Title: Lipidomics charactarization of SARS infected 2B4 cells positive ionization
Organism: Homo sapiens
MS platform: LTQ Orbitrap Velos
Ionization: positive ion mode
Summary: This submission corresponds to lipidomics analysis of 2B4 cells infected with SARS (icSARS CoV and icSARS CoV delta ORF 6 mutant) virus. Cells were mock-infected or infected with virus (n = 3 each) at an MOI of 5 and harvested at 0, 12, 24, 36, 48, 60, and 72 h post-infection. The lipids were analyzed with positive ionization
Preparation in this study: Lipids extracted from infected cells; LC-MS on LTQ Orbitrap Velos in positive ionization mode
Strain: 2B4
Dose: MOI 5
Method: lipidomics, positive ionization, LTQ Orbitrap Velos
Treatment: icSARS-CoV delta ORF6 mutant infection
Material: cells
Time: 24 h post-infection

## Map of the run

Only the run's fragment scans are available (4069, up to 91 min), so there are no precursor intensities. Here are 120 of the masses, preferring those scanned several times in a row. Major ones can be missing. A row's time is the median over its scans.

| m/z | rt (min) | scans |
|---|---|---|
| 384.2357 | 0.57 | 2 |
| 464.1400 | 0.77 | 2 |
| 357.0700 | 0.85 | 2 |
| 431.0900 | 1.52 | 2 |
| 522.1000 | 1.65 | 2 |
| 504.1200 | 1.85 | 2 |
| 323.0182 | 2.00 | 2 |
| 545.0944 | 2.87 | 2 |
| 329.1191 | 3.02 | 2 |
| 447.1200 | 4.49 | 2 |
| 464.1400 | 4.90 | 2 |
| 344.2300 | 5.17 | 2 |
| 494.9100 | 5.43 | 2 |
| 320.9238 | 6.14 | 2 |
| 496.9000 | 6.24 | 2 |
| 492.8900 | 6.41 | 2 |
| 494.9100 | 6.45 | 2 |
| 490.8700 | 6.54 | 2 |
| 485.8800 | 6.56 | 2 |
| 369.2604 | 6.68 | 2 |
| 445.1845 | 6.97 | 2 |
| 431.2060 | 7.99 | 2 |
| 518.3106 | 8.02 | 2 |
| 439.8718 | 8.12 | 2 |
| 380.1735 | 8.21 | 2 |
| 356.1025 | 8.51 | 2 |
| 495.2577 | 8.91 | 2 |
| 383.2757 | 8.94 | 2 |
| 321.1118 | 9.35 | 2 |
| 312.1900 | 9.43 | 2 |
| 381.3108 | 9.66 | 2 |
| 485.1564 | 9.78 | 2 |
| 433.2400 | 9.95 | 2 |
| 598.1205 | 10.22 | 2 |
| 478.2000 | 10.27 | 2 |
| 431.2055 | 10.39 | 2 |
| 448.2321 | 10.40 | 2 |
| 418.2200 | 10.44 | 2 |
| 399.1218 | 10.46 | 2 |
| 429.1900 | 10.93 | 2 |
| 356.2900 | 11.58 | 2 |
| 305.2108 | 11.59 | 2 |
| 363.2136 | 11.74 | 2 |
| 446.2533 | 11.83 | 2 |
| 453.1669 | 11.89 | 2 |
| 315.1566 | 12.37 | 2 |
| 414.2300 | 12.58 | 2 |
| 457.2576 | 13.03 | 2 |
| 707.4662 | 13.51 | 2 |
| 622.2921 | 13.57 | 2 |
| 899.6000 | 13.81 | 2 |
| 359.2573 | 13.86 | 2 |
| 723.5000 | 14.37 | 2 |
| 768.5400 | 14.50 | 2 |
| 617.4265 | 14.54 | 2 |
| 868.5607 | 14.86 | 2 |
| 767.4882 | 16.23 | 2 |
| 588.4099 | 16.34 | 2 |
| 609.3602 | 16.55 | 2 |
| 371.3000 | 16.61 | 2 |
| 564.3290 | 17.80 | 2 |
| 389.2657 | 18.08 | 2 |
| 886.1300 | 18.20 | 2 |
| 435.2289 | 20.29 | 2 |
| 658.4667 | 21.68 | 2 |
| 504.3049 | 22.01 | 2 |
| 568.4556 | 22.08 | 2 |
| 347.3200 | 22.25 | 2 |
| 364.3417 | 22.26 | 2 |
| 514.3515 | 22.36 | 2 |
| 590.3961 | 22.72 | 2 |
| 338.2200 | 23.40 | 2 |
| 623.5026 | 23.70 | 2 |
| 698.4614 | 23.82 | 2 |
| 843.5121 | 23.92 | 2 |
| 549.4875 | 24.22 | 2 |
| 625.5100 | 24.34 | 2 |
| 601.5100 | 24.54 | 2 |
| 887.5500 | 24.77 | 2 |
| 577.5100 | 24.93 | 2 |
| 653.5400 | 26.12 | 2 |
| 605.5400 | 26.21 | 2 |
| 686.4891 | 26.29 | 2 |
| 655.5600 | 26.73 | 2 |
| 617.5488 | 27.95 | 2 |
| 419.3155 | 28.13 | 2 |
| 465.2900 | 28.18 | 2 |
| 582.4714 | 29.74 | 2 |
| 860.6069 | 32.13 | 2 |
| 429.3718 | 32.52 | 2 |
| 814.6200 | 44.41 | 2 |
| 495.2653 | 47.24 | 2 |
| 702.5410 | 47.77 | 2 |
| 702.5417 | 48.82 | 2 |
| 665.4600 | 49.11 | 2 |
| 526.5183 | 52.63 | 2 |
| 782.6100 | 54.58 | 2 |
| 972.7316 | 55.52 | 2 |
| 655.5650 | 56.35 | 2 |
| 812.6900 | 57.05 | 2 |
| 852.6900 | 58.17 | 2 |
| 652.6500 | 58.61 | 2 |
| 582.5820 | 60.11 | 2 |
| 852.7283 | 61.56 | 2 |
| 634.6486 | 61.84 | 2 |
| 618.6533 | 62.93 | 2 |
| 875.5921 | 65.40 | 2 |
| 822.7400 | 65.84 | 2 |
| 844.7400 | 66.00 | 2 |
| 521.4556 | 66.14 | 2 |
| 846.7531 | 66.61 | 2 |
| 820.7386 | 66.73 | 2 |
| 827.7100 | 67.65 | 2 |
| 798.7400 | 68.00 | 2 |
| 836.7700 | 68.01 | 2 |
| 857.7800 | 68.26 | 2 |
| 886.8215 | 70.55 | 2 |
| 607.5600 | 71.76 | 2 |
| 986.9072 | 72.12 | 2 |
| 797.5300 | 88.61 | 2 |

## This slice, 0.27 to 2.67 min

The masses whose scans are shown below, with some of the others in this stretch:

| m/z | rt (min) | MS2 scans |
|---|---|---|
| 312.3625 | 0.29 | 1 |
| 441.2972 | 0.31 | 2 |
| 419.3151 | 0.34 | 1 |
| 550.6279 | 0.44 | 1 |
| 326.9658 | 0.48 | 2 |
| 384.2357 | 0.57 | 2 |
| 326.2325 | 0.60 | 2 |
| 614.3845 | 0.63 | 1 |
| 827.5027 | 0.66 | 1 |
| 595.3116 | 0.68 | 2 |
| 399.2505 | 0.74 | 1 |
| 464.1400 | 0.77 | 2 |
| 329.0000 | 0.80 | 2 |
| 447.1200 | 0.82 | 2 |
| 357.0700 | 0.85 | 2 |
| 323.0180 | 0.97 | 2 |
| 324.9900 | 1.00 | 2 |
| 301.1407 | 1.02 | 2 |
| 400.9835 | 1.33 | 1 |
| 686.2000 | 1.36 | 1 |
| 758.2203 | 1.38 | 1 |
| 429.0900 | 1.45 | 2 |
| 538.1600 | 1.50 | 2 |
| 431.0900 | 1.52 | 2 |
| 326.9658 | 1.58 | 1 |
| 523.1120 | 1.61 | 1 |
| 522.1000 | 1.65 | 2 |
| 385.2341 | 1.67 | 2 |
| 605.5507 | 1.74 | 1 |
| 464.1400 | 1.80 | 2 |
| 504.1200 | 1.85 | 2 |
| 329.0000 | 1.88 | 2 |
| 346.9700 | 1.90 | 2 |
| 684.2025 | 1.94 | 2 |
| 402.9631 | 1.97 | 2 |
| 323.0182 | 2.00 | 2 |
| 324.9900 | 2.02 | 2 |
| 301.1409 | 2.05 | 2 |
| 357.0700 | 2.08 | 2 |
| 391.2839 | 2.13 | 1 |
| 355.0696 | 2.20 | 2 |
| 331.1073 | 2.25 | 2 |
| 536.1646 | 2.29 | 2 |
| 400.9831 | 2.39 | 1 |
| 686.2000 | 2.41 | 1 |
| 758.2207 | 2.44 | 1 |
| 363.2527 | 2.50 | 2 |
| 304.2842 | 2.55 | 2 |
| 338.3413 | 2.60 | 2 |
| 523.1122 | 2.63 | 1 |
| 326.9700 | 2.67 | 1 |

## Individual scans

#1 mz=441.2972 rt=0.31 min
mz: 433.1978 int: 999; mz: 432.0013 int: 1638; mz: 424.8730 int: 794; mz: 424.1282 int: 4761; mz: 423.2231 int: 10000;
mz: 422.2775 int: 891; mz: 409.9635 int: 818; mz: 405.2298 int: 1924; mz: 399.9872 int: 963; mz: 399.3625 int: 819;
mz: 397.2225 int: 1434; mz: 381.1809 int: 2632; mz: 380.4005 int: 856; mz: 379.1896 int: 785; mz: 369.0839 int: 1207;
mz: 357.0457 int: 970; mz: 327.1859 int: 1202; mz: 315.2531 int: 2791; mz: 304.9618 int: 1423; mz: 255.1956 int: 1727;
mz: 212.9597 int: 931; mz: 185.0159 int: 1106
Best ion formula, uncertain: C26H42NaO4+. This scan alone may not settle the call. Some main peaks are unassigned, so the spectrum may be mixed.

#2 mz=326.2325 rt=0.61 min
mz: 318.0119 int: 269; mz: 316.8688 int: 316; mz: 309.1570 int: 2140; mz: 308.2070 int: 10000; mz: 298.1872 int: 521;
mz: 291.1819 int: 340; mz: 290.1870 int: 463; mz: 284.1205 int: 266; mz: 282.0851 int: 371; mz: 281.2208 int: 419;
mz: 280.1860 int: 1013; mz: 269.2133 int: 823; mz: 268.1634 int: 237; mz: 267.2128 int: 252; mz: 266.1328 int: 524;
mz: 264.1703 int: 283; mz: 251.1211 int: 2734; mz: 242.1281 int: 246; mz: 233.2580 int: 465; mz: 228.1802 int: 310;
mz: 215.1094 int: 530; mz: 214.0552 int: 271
Best ion formula, uncertain: C18H32NO4+. Some main peaks are unassigned, so the spectrum may be mixed.

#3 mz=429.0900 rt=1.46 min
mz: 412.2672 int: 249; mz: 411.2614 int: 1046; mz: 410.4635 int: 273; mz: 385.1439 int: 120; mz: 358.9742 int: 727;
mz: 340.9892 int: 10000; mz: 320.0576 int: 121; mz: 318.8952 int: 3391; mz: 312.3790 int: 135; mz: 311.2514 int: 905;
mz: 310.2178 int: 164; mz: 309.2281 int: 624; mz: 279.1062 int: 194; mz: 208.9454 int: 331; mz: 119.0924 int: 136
Reads as siloxane background ion. This scan alone may not settle the call.

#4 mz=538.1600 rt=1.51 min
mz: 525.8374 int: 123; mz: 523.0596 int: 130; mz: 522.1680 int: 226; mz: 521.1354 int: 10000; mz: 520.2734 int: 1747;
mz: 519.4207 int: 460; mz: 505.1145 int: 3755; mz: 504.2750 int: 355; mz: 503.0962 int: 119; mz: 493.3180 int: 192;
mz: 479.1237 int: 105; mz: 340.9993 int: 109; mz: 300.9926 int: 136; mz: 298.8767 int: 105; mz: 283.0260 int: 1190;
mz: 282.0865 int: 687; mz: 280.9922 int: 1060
Neutral losses: NH3 to 521.1354. Tentative formulas, best first: C25H29N3NaO7S+, score 0.41. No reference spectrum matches.

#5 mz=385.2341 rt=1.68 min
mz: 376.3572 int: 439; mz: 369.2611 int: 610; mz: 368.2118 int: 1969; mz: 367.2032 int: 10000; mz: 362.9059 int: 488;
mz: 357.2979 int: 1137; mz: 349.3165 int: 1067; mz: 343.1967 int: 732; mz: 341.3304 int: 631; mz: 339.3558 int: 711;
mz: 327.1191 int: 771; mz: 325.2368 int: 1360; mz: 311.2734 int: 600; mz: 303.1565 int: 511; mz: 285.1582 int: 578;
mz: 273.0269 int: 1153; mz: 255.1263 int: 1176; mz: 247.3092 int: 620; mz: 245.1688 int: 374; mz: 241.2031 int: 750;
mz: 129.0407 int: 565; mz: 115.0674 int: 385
Best ion formula, uncertain: C22H34NaO4+. This scan alone may not settle the call. Some main peaks are unassigned, so the spectrum may be mixed.

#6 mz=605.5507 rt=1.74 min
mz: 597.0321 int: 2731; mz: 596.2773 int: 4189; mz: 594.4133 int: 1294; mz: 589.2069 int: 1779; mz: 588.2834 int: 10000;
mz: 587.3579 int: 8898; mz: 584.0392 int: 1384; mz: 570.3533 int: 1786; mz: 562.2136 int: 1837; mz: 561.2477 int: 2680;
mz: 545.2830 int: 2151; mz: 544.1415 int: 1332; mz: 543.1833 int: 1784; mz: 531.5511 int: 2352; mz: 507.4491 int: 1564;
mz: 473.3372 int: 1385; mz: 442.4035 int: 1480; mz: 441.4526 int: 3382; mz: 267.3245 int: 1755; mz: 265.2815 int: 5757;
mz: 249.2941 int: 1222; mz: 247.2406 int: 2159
Neutral losses: C2H2O3 to 531.5511. Best ion formula, uncertain: C39H73O4+. This scan alone may not settle the call. Some main peaks are unassigned, so the spectrum may be mixed.

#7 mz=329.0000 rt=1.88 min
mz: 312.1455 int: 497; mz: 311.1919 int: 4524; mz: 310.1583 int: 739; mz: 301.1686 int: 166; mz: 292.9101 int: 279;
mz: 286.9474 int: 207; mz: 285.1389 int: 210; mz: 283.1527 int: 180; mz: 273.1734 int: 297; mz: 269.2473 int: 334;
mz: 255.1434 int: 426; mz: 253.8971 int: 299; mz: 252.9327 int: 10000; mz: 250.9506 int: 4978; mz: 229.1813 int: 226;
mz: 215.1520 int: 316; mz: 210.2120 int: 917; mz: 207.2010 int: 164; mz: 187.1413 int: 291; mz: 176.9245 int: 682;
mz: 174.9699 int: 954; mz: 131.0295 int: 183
Reads as inorganic or metal-containing ion. This scan alone may not settle the call.

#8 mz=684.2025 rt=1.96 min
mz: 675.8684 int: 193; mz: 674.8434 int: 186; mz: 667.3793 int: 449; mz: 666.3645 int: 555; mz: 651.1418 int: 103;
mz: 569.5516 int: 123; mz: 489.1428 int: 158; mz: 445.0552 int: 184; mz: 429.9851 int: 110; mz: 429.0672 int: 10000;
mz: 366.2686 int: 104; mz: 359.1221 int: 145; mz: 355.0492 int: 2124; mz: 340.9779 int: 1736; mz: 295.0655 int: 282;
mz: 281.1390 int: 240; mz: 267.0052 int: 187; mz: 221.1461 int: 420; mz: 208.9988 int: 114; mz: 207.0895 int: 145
Reads as siloxane background ion. This scan alone may not settle the call.

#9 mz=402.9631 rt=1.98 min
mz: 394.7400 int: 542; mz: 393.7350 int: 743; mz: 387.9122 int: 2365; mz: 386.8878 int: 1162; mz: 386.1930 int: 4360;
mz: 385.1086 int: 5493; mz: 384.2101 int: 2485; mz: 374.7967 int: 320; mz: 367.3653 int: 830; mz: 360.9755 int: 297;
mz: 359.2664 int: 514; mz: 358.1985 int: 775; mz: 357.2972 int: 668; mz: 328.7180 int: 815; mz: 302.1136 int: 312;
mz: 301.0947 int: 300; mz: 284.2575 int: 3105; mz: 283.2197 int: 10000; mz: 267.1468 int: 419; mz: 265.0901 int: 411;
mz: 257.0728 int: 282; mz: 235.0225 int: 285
Reads as inorganic or metal-containing ion. This scan alone may not settle the call.

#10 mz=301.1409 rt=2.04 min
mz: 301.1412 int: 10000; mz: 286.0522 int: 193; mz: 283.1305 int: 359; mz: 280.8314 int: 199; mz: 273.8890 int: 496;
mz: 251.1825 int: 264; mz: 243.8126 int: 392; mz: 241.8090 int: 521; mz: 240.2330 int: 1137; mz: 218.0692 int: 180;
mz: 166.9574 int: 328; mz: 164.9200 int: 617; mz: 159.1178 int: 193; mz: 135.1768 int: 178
Neutral losses: H2O to 283.1305. Best ion formula, uncertain: C16H22NaO4+.

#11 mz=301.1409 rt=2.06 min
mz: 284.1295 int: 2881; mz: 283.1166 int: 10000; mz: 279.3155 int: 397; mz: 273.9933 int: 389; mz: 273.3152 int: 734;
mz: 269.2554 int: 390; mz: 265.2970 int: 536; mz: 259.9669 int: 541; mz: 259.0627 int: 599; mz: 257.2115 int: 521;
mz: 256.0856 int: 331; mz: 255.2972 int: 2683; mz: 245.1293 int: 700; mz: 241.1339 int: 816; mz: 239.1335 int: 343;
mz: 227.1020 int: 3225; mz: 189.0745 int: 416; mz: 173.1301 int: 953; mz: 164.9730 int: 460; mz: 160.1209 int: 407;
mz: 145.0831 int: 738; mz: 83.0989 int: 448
Best ion formula, uncertain: C16H22NaO4+. This scan alone may not settle the call. Some main peaks are unassigned, so the spectrum may be mixed.

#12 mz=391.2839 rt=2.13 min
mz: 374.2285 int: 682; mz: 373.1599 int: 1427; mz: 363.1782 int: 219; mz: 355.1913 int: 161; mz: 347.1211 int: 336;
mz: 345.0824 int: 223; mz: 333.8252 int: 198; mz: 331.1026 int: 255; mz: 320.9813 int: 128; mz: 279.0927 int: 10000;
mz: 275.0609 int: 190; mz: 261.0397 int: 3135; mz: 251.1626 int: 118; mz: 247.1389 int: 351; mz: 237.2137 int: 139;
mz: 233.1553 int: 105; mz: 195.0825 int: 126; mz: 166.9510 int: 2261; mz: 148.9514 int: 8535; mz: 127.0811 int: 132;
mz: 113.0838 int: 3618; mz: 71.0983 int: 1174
Best ion formula, uncertain: C24H39O4+. This scan alone may not settle the call. Some main peaks are unassigned, so the spectrum may be mixed.

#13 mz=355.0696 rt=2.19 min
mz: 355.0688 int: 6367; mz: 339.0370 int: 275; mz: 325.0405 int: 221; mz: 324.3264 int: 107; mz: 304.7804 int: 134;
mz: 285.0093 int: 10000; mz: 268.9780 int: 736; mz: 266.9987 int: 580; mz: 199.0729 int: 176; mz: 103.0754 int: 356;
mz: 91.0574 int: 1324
Reads as siloxane background ion.

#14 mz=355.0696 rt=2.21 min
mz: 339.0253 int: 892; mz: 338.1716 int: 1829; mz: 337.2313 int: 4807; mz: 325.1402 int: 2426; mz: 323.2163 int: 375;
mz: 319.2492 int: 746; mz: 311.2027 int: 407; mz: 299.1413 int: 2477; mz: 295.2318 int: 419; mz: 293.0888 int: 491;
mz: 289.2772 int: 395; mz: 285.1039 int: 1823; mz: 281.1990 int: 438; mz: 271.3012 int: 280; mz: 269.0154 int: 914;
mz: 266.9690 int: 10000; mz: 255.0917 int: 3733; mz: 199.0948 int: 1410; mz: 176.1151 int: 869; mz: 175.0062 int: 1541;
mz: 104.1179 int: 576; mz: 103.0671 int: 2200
Reads as siloxane background ion. This scan alone may not settle the call.

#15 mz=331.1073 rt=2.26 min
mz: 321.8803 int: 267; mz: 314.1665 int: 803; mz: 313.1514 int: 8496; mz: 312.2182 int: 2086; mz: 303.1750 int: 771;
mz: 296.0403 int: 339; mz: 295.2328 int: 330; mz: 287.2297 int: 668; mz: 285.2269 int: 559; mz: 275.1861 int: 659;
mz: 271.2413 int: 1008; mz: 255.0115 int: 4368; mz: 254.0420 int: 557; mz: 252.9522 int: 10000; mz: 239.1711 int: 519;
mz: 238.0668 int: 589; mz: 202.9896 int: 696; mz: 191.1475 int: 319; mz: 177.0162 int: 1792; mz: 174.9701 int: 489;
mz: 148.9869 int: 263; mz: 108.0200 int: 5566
Best ion formula, uncertain: C20H15N2O3+. This scan alone may not settle the call. Some main peaks are unassigned, so the spectrum may be mixed.

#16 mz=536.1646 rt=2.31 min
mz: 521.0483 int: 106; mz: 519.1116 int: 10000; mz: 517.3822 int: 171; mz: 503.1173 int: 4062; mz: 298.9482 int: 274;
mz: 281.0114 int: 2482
Reads as siloxane background ion. This scan alone may not settle the call.

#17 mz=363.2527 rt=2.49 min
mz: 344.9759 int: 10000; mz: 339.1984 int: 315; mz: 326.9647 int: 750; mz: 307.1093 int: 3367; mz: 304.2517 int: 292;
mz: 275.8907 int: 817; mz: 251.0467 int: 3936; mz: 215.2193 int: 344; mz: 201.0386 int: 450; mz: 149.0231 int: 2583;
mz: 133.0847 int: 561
Best ion formula, uncertain: C22H35O4+. Some main peaks are unassigned, so the spectrum may be mixed.

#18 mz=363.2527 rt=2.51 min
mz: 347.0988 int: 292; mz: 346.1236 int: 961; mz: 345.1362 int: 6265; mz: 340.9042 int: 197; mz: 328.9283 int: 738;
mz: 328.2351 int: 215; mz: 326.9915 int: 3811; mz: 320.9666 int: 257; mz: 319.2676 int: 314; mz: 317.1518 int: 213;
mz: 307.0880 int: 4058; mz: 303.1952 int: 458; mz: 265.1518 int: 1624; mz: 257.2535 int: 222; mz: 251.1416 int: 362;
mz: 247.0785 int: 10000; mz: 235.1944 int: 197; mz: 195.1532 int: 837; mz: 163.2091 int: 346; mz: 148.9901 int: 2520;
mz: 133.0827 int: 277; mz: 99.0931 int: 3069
Best ion formula, uncertain: C22H35O4+. This scan alone may not settle the call. Some main peaks are unassigned, so the spectrum may be mixed.

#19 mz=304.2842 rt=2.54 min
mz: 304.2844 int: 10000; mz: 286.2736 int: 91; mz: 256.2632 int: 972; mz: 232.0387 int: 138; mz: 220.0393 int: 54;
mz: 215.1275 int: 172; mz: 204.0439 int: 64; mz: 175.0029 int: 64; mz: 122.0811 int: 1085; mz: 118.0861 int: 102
[M+H]+ of C17H37NO3; a weak lead is N,N-bis(2-hydroxyethyl)tridecan-1-amine oxide, CCCCCCCCCCCCC[N+]([O-])(CCO)CCO or something close to it. Class: Organonitrogen compounds.

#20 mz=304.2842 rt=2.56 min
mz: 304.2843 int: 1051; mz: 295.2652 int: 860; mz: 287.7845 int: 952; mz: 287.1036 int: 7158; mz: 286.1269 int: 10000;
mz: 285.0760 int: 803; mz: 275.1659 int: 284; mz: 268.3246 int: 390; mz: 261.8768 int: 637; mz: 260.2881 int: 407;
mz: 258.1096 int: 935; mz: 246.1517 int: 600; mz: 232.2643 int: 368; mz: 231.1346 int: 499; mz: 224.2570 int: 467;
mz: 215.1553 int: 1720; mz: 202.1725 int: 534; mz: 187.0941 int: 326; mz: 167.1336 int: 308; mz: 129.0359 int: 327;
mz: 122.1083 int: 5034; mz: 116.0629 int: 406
Ion formula C17H38NO3+; adduct and structure open. This scan alone may not settle the call. Some main peaks are unassigned, so the spectrum may be mixed.

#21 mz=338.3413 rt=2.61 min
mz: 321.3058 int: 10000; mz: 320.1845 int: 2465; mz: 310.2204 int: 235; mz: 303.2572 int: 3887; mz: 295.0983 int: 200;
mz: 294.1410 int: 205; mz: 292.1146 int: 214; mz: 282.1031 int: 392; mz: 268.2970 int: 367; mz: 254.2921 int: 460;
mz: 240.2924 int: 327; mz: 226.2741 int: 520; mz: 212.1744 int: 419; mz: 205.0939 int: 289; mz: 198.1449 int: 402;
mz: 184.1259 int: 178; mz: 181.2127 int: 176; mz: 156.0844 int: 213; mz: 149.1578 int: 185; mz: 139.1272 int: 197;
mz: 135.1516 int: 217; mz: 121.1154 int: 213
Ion formula C22H44NO+; adduct and structure open. This scan alone may not settle the call.

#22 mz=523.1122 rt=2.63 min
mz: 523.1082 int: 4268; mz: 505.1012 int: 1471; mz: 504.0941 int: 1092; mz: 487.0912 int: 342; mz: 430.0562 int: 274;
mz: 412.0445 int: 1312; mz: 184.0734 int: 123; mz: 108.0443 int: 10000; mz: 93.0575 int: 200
Neutral losses: H2O to 505.1012. Low-mass fragments fit 108.0443 C6H6NO+. Tentative formulas, best first: C29H19N2O8+, score 0.61; C21H23N4O10S+, score 0.09. Top candidate: [M+H]+ of C29H18N2O8. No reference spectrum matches.

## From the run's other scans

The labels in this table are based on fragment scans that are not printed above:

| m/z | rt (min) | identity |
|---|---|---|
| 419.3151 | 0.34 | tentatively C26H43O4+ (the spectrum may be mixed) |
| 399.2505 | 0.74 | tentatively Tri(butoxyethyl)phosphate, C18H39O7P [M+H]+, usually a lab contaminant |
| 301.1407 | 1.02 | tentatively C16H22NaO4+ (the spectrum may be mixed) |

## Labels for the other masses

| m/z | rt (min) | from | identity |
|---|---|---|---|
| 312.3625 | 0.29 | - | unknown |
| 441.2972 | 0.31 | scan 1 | tentatively C26H42NaO4+ (the spectrum may be mixed) |
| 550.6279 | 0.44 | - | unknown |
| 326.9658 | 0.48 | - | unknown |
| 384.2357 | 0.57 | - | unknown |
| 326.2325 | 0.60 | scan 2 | tentatively C18H32NO4+ (the spectrum may be mixed) |
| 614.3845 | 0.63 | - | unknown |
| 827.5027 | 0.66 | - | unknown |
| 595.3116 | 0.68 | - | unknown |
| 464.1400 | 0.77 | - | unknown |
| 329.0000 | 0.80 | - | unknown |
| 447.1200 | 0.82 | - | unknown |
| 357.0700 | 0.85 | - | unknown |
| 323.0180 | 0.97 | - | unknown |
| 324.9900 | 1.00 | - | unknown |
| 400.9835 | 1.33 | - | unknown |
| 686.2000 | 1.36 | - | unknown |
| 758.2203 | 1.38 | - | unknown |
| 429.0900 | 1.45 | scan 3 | probably a siloxane background ion |
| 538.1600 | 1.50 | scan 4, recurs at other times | unknown (perhaps background, or a peak's tail) |
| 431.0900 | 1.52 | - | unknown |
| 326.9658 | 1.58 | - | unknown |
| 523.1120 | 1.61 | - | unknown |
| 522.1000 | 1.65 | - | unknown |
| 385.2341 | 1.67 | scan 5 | tentatively C22H34NaO4+ (the spectrum may be mixed) |
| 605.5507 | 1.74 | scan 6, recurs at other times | tentatively C39H73O4+ (the spectrum may be mixed) (perhaps background, or a peak's tail) |
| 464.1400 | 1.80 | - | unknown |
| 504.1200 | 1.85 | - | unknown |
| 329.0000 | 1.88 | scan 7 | probably an inorganic or metal-containing ion |
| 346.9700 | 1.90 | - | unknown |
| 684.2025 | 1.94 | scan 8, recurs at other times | probably a siloxane background ion (perhaps background, or a peak's tail) |
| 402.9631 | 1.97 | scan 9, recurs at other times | probably an inorganic or metal-containing ion (perhaps background, or a peak's tail) |
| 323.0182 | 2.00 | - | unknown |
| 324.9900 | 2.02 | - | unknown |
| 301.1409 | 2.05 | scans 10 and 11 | tentatively C16H22NaO4+ |
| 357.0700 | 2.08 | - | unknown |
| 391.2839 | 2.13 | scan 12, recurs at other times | tentatively C24H39O4+ (the spectrum may be mixed) (perhaps background, or a peak's tail) |
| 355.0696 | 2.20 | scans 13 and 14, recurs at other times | probably a siloxane background ion (perhaps background, or a peak's tail) |
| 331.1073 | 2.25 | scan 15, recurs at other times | tentatively C20H15N2O3+ (the spectrum may be mixed) (perhaps background, or a peak's tail) |
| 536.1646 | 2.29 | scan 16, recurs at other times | probably a siloxane background ion (perhaps background, or a peak's tail) |
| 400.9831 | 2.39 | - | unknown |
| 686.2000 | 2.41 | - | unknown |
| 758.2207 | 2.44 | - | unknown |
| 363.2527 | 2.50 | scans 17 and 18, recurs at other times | tentatively C22H35O4+ (the spectrum may be mixed) (perhaps background, or a peak's tail) |
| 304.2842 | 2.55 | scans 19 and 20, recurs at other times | tentatively N,N-bis(2-hydroxyethyl)tridecan-1-amine oxide or an isomer, C17H37NO3 [M+H]+, usually a lab contaminant (perhaps background, or a peak's tail) |
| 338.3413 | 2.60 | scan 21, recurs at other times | probably C22H44NO+ (perhaps background, or a peak's tail) |
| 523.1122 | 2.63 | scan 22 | unknown |
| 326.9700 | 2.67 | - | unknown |